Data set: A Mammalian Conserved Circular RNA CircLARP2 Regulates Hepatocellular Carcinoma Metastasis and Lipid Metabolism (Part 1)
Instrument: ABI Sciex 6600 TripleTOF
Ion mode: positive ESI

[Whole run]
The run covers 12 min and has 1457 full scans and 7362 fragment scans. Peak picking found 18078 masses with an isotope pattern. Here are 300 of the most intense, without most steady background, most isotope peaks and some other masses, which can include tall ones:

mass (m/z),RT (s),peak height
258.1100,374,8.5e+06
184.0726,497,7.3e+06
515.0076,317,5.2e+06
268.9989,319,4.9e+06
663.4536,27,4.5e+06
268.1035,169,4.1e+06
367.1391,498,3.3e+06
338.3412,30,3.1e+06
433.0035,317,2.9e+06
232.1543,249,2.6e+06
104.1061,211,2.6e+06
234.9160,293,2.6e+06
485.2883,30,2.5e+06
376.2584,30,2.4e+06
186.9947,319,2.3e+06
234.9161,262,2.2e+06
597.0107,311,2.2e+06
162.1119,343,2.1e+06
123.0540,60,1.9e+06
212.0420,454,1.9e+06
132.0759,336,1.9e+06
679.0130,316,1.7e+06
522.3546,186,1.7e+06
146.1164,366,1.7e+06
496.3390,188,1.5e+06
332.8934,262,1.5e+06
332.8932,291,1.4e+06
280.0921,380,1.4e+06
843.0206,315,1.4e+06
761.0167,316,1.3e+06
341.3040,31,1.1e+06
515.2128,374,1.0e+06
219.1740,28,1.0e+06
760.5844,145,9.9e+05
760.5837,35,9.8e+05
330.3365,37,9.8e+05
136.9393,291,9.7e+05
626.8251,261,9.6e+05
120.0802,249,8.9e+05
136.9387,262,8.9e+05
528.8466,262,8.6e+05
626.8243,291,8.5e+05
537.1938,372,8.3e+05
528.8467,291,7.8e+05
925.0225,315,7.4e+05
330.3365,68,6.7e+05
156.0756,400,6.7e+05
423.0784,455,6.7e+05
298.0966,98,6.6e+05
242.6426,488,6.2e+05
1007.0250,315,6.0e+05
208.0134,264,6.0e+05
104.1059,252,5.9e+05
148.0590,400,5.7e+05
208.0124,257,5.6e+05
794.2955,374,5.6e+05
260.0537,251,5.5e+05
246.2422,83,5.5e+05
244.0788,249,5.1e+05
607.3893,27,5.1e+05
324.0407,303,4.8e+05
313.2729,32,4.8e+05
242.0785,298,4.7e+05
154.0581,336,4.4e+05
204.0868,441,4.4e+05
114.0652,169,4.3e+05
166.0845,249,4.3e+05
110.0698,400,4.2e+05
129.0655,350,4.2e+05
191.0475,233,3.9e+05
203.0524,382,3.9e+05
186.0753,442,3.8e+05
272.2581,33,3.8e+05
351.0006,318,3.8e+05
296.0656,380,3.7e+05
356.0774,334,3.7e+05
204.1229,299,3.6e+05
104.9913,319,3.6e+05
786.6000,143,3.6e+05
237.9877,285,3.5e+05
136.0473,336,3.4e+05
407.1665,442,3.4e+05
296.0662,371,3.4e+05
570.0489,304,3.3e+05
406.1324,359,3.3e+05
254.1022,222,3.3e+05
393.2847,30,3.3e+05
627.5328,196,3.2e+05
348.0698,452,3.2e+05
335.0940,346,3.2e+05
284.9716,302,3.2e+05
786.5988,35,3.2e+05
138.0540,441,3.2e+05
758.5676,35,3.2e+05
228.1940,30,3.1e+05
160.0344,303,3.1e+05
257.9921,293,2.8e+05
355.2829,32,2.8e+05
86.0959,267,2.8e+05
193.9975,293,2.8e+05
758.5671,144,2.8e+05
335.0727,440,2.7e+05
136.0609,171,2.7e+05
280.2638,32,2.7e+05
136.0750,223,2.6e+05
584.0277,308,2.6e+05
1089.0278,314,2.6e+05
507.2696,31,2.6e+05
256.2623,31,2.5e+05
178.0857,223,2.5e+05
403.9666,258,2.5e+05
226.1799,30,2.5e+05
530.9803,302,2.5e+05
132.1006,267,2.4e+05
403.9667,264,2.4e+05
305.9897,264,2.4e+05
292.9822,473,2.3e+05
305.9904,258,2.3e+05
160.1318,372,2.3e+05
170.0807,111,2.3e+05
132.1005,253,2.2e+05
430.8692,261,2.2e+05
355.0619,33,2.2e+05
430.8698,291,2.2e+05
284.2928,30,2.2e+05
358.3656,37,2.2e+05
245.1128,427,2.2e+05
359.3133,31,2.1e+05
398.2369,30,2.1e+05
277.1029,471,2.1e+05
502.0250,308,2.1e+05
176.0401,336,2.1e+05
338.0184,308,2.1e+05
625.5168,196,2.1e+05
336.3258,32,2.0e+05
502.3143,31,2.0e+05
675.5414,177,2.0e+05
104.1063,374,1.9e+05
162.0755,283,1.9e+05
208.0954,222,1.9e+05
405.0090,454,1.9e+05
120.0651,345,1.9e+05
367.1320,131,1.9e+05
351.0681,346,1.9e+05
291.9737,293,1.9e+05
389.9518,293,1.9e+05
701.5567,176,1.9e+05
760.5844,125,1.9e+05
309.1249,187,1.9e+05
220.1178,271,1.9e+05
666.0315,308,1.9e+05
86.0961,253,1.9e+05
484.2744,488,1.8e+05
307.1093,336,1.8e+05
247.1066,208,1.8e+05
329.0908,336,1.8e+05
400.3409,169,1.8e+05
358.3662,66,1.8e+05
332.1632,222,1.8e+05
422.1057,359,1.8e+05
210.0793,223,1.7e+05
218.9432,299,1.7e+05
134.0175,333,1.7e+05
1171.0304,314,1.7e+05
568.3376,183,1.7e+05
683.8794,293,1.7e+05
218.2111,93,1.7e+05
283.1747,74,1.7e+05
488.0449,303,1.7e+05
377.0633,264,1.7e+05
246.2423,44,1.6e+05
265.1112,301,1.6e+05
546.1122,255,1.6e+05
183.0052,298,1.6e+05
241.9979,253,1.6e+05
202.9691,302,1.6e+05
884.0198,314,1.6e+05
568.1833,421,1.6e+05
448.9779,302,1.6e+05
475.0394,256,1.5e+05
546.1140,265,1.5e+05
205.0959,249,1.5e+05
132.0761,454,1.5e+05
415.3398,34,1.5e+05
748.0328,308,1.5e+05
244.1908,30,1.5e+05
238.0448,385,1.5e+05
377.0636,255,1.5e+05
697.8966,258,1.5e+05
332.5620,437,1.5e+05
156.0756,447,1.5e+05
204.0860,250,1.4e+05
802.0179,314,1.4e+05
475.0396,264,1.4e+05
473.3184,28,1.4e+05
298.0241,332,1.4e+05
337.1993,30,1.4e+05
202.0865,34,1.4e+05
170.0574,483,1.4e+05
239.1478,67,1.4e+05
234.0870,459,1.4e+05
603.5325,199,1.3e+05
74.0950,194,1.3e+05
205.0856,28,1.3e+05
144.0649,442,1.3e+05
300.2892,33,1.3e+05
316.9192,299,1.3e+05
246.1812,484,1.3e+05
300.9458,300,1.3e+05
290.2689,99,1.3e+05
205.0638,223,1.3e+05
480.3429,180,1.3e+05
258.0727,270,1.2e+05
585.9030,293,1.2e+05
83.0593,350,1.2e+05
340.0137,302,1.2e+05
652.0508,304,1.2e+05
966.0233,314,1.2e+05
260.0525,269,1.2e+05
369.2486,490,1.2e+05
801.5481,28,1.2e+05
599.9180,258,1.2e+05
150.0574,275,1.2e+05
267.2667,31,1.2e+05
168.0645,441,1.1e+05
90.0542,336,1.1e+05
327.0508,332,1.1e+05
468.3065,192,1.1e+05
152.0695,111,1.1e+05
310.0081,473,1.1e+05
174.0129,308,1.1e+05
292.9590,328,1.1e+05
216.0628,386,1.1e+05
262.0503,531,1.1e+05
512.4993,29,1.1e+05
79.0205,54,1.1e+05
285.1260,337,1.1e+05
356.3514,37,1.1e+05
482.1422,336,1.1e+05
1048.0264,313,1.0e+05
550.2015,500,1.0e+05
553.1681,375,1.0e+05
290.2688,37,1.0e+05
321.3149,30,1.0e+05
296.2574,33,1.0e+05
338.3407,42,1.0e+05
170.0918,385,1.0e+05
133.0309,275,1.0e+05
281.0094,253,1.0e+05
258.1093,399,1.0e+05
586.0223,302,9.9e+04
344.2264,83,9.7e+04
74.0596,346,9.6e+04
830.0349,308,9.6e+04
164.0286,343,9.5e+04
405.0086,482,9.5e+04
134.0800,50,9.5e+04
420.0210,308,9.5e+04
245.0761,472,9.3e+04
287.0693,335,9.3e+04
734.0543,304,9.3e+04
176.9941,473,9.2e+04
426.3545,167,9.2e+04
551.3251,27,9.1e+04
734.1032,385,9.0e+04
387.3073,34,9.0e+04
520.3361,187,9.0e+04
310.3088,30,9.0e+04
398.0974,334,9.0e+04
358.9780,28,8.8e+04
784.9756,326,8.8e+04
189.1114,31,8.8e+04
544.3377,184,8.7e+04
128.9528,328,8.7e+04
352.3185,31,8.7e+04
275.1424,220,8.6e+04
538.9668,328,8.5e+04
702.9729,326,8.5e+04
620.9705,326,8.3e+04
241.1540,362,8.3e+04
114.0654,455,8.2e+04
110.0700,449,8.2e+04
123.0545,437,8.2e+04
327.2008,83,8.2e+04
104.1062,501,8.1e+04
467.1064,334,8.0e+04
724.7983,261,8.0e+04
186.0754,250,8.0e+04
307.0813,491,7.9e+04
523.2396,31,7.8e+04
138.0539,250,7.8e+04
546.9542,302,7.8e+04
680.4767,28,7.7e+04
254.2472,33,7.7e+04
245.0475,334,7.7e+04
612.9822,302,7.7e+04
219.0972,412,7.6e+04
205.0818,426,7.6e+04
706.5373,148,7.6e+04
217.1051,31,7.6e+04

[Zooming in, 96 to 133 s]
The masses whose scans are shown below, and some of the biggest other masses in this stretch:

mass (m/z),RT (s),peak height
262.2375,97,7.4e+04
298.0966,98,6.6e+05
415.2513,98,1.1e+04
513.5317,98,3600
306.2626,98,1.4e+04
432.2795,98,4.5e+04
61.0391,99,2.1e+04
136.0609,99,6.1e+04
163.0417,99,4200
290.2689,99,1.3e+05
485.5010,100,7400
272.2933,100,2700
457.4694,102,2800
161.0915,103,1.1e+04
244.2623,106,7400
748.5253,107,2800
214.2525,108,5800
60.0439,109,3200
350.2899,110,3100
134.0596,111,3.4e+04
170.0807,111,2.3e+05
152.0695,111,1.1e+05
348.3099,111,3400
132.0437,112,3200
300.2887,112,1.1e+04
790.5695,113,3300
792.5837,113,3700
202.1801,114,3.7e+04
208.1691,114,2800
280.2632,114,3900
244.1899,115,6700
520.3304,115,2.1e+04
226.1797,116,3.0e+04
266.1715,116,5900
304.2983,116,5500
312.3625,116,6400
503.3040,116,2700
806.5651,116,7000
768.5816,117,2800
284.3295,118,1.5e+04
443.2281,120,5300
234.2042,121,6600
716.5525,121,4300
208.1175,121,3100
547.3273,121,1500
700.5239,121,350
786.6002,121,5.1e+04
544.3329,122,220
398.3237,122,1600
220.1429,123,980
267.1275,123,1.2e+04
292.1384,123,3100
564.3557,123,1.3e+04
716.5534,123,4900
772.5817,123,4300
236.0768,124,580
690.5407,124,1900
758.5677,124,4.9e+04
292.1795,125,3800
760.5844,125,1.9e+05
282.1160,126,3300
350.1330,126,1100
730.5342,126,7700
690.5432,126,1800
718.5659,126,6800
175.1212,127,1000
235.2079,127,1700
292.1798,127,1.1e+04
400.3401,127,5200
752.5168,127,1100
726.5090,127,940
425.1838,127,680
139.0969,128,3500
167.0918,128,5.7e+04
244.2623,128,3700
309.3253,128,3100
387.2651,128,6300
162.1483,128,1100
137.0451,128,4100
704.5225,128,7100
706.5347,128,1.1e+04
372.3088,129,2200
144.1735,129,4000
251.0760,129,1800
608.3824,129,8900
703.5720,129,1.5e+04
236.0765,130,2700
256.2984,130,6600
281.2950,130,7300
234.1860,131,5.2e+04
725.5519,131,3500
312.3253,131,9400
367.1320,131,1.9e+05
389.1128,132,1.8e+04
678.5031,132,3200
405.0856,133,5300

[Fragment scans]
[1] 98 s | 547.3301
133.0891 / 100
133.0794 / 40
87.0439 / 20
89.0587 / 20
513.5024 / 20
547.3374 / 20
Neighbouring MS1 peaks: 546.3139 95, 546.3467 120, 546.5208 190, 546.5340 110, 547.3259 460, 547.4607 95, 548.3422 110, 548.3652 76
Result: Composition C24H51O13+; not identified further. Much of the strong signal is not assigned to this ion.

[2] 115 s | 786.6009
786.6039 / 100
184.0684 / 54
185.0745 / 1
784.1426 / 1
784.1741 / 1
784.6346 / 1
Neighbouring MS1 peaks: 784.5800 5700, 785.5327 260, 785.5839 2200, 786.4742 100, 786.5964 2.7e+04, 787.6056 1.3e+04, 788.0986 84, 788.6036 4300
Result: Composition C44H85NO8P+; not identified further. A better scan would help confirm this.

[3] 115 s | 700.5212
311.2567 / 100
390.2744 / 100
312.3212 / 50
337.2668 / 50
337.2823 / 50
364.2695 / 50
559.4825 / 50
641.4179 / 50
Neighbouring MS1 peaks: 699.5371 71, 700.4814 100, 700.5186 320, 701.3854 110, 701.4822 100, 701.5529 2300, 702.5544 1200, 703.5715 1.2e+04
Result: Ion formula probably C39H75NO7P+. Estimated probability 0.54.
Peaks: 311.2567 = C19H35O3+; 390.2744 = C20H41NO4P+; 559.4825 = C33H68O4P+ (loss of C6H7NO3)

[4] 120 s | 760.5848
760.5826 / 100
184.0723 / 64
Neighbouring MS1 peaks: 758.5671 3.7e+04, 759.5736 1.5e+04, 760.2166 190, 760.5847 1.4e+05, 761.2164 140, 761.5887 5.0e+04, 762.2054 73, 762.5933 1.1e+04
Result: Ion C42H83NO8P+, likely [M+H]+ of C42H82NO8P; structure open. Estimated probability 0.81.
Peaks: 184.0723 = C5H15NO4P+; 760.5826 = precursor

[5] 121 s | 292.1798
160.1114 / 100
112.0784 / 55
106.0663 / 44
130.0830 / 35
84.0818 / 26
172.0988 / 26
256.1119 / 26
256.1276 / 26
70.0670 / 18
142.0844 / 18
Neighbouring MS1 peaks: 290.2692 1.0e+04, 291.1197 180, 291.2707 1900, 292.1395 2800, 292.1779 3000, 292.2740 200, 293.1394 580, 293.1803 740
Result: [M]+ of C19H22N3; best candidate, uncertain: CN(N=CC1=[N+](C)c2ccccc2C1(C)C)c1ccccc1. A better scan would help confirm this. Estimated probability 0.65. The spectrum may be mixed.
Peaks: 84.0818 = C5H10N+; 106.0663 = C7H8N+ (loss of C12H14N2); 160.1114 = C11H14N+ (loss of C8H8N2)
Structure candidates for C19H22N3 [M]+, most likely first: 0.65 CN(N=CC1=[N+](C)c2ccccc2C1(C)C)c1ccccc1; 0.35 none of these

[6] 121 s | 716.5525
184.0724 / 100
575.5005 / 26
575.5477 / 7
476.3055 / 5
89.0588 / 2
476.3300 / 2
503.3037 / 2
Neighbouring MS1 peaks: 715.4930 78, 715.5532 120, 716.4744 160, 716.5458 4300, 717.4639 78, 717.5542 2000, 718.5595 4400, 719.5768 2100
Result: Ion C40H79NO7P+, likely [M+H]+ of C40H78NO7P; structure open. Estimated probability 0.96.
Peaks: 184.0724 = C5H15NO4P+; 575.5477 = C35H76O3P+ (loss of C5H3NO4)

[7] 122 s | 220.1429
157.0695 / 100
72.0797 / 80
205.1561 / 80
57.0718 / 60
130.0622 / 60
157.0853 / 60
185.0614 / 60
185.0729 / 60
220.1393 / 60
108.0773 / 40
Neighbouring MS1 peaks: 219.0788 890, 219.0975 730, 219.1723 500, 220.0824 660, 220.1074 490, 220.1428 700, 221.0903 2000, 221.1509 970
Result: Small ions: 72.0797 C4H10N+. The spectrum may be mixed.

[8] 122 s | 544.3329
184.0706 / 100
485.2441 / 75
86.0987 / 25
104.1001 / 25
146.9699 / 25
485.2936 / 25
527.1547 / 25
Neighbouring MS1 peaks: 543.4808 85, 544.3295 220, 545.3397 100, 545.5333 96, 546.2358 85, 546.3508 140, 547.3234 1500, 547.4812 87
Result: Ion formula probably C28H51NO7P+. A better scan would help confirm this.

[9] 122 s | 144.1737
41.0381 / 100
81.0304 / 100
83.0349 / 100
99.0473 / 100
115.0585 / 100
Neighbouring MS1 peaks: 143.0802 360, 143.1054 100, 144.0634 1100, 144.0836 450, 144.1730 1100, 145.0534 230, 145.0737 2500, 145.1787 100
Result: Ion formula probably C9H22N+. The spectrum may be mixed.

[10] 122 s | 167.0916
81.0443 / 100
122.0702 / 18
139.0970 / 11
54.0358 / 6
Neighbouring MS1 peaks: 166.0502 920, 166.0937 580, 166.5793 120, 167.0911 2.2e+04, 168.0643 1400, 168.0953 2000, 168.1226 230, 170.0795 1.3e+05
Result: [M+H]+ of C7H10N4O; best candidate, uncertain: 4-amino-5-formamidomethyl-2-methylpyrimidine, Cc1ncc(CNC=O)c(N)n1. Estimated probability 0.66.
Peaks: 81.0443 = C4H5N2+ (loss of C3H6N2O); 122.0702 = C6H8N3+ (loss of CH3NO); 139.0970 = C6H11N4+ (loss of CO)
Structure candidates for C7H10N4O [M+H]+, most likely first: 0.66 4-amino-5-formamidomethyl-2-methylpyrimidine, Cc1ncc(CNC=O)c(N)n1; 0.34 none of these

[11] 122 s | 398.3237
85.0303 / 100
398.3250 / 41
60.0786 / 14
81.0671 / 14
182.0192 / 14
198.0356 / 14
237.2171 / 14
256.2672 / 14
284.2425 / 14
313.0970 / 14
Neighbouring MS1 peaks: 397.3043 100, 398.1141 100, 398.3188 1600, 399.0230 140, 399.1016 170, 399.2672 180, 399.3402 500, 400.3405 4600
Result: Ion formula probably C23H44NO4+. A better scan would help confirm this. Much of the strong signal is not assigned to this ion.

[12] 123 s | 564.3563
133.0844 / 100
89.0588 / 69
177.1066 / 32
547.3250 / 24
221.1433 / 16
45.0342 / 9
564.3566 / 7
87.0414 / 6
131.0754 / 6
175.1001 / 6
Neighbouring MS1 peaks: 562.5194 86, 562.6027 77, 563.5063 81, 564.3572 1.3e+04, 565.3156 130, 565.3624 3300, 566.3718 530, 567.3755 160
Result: [M+NH4]+ of C24H50O13, probably dodecaethylene glycol, OCCOCCOCCOCCOCCOCCOCCOCCOCCOCCOCCOCCO. Estimated probability 0.78. Class: Organooxygen compounds.
Peaks: 45.0342 = C2H5O+; 89.0588 = C4H9O2+; 133.0844 = C6H13O3+; 564.3566 = precursor
Structure candidates for C24H50O13 [M+NH4]+, most likely first: 0.78 dodecaethylene glycol, OCCOCCOCCOCCOCCOCCOCCOCCOCCOCCOCCOCCO; 0.22 none of these

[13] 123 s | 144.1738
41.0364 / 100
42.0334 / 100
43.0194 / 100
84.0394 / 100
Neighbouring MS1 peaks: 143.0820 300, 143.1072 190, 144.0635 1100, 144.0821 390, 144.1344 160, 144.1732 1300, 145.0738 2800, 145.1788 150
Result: Ion formula probably C9H22N+. The spectrum may be mixed.

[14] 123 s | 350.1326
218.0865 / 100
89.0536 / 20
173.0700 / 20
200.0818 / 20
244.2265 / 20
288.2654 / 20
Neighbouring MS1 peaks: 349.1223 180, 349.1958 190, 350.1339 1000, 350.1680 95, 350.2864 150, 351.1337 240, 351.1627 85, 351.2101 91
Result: Formula candidates: C20H20N3OS+, score 0.14.

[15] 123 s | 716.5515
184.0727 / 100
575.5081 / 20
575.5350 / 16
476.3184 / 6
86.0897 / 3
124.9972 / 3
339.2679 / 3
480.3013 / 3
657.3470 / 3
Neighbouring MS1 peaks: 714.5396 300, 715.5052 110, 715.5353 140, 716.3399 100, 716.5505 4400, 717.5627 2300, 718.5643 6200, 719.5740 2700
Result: Composition C40H79NO7P+; not identified further. A better scan would help confirm this. Estimated probability 0.90.
Peaks: 184.0727 = C5H15NO4P+; 575.5081 = C37H67O4+

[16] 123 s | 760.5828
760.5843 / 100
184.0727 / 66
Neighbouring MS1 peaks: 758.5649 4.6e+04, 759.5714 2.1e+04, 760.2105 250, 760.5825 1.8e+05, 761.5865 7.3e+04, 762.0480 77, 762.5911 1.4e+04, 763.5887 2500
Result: Ion C42H83NO8P+, likely [M+H]+ of C42H82NO8P; structure open. Estimated probability 0.96. Class: Glycerophospholipids.
Peaks: 184.0727 = C5H15NO4P+

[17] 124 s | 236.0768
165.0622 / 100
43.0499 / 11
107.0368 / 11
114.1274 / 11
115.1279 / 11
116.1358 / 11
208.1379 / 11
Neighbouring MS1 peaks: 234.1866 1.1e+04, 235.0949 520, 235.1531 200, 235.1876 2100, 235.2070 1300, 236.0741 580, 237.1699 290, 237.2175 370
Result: Formula candidates: C9H18NO2S2+, score 0.29. The spectrum may be mixed.

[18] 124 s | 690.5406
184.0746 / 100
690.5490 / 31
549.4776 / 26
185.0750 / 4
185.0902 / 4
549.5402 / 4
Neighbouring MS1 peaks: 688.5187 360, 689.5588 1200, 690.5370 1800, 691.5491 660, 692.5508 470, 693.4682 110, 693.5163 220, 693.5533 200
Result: [M+H]+ of PC O-30:1, C38H76NO7P (rule-based lipid annotation).

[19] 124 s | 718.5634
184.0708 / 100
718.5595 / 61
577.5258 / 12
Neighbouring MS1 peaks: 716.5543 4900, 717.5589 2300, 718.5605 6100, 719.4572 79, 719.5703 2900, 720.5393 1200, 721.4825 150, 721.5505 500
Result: Composition C40H79NO7P+; not identified further. What was isolated is the M+2 isotope of that ion.

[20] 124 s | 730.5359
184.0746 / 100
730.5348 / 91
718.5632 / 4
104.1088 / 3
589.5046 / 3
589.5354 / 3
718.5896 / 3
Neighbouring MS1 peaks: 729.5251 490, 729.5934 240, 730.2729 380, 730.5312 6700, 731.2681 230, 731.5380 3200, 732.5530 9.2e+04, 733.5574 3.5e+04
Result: [M+H]+ of PC 32:2, C40H76NO8P (rule-based lipid annotation). Only the total of carbons and double bonds is known.

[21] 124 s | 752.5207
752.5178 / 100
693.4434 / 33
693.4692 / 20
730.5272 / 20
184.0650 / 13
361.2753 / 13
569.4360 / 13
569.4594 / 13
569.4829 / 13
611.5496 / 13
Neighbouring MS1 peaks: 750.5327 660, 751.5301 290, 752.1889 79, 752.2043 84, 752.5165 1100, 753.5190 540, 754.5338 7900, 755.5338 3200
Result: Elutes with scan 20, and together they fit one molecule, C40H76NO8P, as [M+H]+ there and [M+Na]+ here. That would make the ion C40H76NNaO8P+.
Peaks: 361.2753 = C23H37O3+; 611.5496 = C38H76O3P+ (loss of C2NNaO5); 693.4434 = C37H67NaO8P+ (loss of C3H9N); 752.5178 = precursor

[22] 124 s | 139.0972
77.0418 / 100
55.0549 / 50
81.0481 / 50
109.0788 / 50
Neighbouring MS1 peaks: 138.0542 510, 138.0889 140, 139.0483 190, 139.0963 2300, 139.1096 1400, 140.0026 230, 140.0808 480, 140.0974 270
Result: Elutes with scan 10, which has this ion among its fragments, so it may be a piece formed before the scan. Going by this scan only: Ion formula probably C6H11N4+. Possibly formed in the source. Much of the strong signal is not assigned to this ion.

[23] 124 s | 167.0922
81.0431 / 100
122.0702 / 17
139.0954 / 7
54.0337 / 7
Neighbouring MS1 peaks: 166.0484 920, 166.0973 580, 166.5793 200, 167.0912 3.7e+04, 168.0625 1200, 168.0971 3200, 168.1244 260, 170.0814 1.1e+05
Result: [M+H]+ of C7H10N4O; best candidate, uncertain: 4-amino-5-formamidomethyl-2-methylpyrimidine, Cc1ncc(CNC=O)c(N)n1. Estimated probability 0.66. Class: Diazines.
Peaks: 54.0337 = C3H4N+ (loss of C4H7N3O); 81.0431 = C4H5N2+ (loss of C3H6N2O); 122.0702 = C6H8N3+ (loss of CH3NO)
Structure candidates for C7H10N4O [M+H]+, most likely first: 0.66 4-amino-5-formamidomethyl-2-methylpyrimidine, Cc1ncc(CNC=O)c(N)n1; 0.34 none of these

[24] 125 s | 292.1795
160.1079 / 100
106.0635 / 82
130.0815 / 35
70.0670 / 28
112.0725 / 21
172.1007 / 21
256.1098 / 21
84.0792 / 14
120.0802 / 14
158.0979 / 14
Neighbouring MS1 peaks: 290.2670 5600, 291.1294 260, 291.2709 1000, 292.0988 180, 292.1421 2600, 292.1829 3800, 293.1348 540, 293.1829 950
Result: Ion formula probably C19H22N3+. Much of the strong signal is not assigned to this ion.

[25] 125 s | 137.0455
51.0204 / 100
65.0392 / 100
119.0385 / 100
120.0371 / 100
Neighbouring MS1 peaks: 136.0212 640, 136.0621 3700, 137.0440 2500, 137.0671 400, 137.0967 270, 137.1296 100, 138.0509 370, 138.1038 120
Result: Composition C5H5N4O+; not identified further. A better scan would help confirm this.

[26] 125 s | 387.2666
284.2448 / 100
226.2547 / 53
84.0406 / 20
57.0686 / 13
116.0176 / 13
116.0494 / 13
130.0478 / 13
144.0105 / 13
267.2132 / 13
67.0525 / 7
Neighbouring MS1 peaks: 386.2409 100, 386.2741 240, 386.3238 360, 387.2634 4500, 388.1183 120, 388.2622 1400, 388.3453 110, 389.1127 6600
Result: Formula candidates: C20H39N2O3S+, score 0.37. Small ions: 57.0686 C4H9+.

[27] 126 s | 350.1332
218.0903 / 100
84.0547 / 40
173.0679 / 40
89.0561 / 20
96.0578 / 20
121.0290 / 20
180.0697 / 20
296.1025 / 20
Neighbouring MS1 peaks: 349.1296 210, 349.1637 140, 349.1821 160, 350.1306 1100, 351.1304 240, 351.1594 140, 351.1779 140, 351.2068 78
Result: Formula candidates: C16H20N3O6+, score 0.51. The first would be C16H19N3O6 as [M+H]+. If C16H20N3O6+: fragment formulas: 296.1025 C16H14N3O3+, 121.0290 C7H5O2+, 84.0547 C3H6N3+. Neutral losses: 3 H2O to 296.1025, C5H8O4 to 218.0903.

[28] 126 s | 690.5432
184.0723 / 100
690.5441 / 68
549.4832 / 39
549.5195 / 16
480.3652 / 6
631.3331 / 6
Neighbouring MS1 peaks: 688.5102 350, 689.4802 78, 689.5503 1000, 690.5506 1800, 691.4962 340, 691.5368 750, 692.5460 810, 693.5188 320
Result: Ion formula probably C38H77NO7P+. Estimated probability 0.86.
Peaks: 184.0723 = C5H15NO4P+; 690.5441 = precursor

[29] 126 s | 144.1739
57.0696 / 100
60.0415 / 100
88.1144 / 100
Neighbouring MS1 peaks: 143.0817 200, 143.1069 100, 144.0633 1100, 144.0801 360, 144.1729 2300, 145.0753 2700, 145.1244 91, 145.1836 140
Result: Ion formula probably C9H22N+.

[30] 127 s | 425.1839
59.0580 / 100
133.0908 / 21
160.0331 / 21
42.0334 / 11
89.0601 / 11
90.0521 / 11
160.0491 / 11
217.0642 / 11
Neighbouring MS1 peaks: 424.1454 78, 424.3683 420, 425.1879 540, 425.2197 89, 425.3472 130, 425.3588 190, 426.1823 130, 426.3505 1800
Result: Small ions: 89.0601 C4H9O2+, 42.0334 C2H4N+. The spectrum may be mixed.

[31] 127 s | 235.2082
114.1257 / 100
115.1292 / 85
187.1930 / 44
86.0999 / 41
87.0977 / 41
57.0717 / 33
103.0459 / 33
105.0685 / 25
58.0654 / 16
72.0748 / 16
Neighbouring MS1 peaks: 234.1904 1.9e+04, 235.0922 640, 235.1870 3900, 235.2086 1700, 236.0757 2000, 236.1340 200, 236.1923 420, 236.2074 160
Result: Unassigned. The spectrum may be mixed.

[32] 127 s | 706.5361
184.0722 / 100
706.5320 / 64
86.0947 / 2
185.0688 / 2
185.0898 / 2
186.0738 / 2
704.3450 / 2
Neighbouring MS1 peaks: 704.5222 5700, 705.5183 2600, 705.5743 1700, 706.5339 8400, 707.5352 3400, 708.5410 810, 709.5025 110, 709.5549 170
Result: Lipid: PC 30:0 (C38H76NO8P, [M+H]+). Only the total of carbons and double bonds is known.
Peaks: 184.0722 = C5H15NO4P+; 706.5320 = precursor

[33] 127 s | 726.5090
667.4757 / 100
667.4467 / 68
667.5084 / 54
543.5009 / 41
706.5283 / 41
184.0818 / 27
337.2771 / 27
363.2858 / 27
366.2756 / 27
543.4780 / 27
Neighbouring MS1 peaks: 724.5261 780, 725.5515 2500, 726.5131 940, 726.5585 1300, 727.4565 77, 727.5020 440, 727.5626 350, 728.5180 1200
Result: Ion formula probably C40H73NO8P+. A better scan would help confirm this. Estimated probability 0.77. The spectrum may be mixed.
Peaks: 363.2858 = C23H39O3+; 543.4780 = C36H63O3+ (loss of C4H10NO5P); 667.4757 = C38H68O7P+ (loss of C2H5NO)

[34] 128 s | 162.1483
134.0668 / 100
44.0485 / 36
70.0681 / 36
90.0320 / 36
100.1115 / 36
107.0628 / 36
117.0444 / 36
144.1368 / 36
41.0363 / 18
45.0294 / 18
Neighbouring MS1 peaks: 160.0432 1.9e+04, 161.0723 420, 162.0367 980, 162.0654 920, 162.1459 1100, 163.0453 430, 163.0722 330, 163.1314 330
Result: Ion formula probably C8H20NO2+. A better scan would help confirm this. Much of the strong signal is not assigned to this ion. The spectrum may be mixed.

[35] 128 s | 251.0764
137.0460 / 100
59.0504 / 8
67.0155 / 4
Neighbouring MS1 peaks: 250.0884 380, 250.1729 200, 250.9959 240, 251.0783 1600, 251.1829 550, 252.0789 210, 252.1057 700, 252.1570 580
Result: Ion C10H11N4O4+, likely [M+H]+ of C10H10N4O4; structure open. Estimated probability 0.99.
Peaks: 59.0504 = C3H7O+ (loss of C7H4N4O3); 137.0460 = C5H5N4O+ (loss of C5H6O3)
Structure candidates for C10H10N4O4 [M+H]+, most likely first: 0.07 O=c1[nH]cnc2c1ncn2C1OC(CO)=CC1O; 0.04 O=c1[nH]cnc2c1ncn2C1C=C(O)C(CO)O1 (in silico); 0.89 none of these

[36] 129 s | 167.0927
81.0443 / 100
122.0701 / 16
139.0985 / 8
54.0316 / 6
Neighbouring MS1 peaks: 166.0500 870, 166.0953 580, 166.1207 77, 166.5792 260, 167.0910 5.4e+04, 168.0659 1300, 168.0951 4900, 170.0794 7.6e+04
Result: [M+H]+ of C7H10N4O; best candidate, uncertain: 4-amino-5-formamidomethyl-2-methylpyrimidine, Cc1ncc(CNC=O)c(N)n1. Estimated probability 0.66.
Peaks: 81.0443 = C4H5N2+ (loss of C3H6N2O); 122.0701 = C6H8N3+ (loss of CH3NO); 139.0985 = C6H11N4+ (loss of CO)
Structure candidates for C7H10N4O [M+H]+, most likely first: 0.66 4-amino-5-formamidomethyl-2-methylpyrimidine, Cc1ncc(CNC=O)c(N)n1; 0.34 none of these

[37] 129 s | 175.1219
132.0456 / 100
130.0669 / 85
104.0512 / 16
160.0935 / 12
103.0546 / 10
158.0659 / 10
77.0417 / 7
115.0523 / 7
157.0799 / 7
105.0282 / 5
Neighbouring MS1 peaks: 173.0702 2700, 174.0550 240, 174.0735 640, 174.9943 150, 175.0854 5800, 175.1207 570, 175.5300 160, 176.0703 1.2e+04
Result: Ion formula probably C11H15N2+. Much of the strong signal is not assigned to this ion. The spectrum may be mixed.

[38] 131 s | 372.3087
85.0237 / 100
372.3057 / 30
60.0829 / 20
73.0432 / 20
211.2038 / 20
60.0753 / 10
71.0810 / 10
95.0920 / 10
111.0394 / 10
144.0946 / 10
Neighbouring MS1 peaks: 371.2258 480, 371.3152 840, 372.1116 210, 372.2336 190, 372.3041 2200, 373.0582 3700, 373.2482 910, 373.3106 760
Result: Ion formula probably C21H42NO4+. Much of the strong signal is not assigned to this ion.

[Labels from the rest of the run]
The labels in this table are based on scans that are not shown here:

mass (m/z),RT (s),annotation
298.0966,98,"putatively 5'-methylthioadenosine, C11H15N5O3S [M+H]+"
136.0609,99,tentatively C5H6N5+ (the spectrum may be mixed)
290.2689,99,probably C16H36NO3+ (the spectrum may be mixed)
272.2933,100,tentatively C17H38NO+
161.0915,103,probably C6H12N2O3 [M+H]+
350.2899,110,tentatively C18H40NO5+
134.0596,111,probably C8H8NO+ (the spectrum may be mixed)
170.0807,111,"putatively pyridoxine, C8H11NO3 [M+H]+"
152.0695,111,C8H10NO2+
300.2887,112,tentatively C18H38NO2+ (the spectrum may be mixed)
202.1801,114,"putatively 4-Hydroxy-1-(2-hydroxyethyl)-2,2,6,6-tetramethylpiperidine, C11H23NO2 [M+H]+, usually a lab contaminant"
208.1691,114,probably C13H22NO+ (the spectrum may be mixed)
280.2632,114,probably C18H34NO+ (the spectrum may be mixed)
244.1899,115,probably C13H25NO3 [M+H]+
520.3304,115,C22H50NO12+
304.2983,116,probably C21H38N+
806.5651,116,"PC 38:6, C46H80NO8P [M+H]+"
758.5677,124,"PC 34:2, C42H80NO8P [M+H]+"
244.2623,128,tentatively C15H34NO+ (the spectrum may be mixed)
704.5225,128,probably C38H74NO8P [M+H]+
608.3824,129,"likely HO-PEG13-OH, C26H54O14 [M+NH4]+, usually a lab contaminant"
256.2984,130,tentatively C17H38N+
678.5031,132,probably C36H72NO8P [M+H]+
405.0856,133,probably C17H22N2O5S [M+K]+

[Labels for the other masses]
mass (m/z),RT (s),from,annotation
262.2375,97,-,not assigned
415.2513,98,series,"probably an ethoxylated polymer, one of a series 44.026 Da apart in neutral mass"
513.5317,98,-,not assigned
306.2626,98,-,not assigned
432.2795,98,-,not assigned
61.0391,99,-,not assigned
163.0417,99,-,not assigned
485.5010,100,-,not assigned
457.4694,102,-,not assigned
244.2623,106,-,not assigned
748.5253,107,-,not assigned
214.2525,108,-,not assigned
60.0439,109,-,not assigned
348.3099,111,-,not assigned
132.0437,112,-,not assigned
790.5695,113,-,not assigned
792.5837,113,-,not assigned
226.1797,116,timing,probably [M+H-H2O]+ of the molecule that gives 244.1899 (C13H25NO3)
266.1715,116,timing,probably [M+Na]+ of the molecule that gives 244.1899 (C13H25NO3)
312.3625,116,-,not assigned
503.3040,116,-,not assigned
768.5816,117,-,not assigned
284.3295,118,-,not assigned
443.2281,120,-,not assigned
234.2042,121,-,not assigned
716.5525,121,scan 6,probably C40H78NO7P [M+H]+
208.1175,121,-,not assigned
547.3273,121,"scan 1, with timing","probably [M+H]+ of the molecule that gives 564.3557 (likely dodecaethylene glycol), usually a lab contaminant"
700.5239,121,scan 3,tentatively C39H75NO7P+
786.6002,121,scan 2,probably C44H85NO8P+
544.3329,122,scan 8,tentatively C28H51NO7P+
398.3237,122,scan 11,tentatively C23H44NO4+ (the spectrum may be mixed)
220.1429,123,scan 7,not assigned
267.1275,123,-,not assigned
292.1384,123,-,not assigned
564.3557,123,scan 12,"likely dodecaethylene glycol, C24H50O13 [M+NH4]+, usually a lab contaminant"
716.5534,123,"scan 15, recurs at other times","probably C40H79NO7P+ (perhaps background, or a peak's tail)"
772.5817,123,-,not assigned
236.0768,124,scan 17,not assigned
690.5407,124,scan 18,"PC O-30:1, C38H76NO7P [M+H]+"
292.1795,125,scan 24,tentatively C19H22N3+ (the spectrum may be mixed)
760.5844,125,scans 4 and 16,probably C42H82NO8P [M+H]+
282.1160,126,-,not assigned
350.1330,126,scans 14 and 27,not assigned
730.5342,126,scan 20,"PC 32:2, C40H76NO8P [M+H]+"
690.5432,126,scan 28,tentatively C38H77NO7P+
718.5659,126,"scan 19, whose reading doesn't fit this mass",not assigned
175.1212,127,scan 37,tentatively C11H15N2+ (the spectrum may be mixed)
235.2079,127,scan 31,not assigned
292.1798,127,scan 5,"tentatively CN(N=CC1=[N+](C)c2ccccc2C1(C)C)c1ccccc1, C19H22N3 [M]+ (the spectrum may be mixed)"
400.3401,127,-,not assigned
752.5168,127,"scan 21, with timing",probably [M+Na]+ of the molecule that gives 730.5342 (PC 32:2)
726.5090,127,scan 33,tentatively C40H73NO8P+ (the spectrum may be mixed)
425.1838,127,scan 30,not assigned
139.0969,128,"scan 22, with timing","C6H11N4+, probably an in-source fragment of the molecule that gives 167.0918 (tentatively 4-amino-5-formamidomethyl-2-methylpyrimidine)"
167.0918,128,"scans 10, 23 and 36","tentatively 4-amino-5-formamidomethyl-2-methylpyrimidine, C7H10N4O [M+H]+"
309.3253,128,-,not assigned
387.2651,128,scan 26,not assigned
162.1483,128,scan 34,tentatively C8H20NO2+ (the spectrum may be mixed)
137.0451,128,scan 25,probably C5H5N4O+
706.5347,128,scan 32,"PC 30:0, C38H76NO8P [M+H]+"
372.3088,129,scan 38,tentatively C21H42NO4+ (the spectrum may be mixed)
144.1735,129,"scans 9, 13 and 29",tentatively C9H22N+ (the spectrum may be mixed)
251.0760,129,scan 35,probably C10H10N4O4 [M+H]+
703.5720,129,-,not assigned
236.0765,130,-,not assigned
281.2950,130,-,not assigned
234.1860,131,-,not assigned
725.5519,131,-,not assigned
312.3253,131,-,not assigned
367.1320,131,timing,probably [M+H]+ of the molecule that gives 405.0856 (C17H22N2O5S)
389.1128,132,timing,probably [M+Na]+ of the molecule that gives 405.0856 (C17H22N2O5S)

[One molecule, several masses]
- At 115 s, 3 masses probably come from one molecule, C13H25NO3: 244.1899 [M+H]+, 266.1715 [M+Na]+ and 226.1797 [M+H-H2O]+.
- At 123 s, 2 masses probably come from one molecule, likely dodecaethylene glycol (C24H50O13), usually a lab contaminant: 564.3557 [M+NH4]+ and 547.3273 [M+H]+.
- At 126 s, 2 masses probably come from one molecule, PC 32:2 (C40H76NO8P): 730.5342 [M+H]+ and 752.5168 [M+Na]+.
- At 128 s, 2 masses probably come from one molecule, tentatively 4-amino-5-formamidomethyl-2-methylpyrimidine (C7H10N4O): 167.0918 [M+H]+ and 139.0969 fragment.
- At 133 s, 3 masses probably come from one molecule, C17H22N2O5S: 405.0856 [M+K]+, 367.1320 [M+H]+ and 389.1128 [M+Na]+.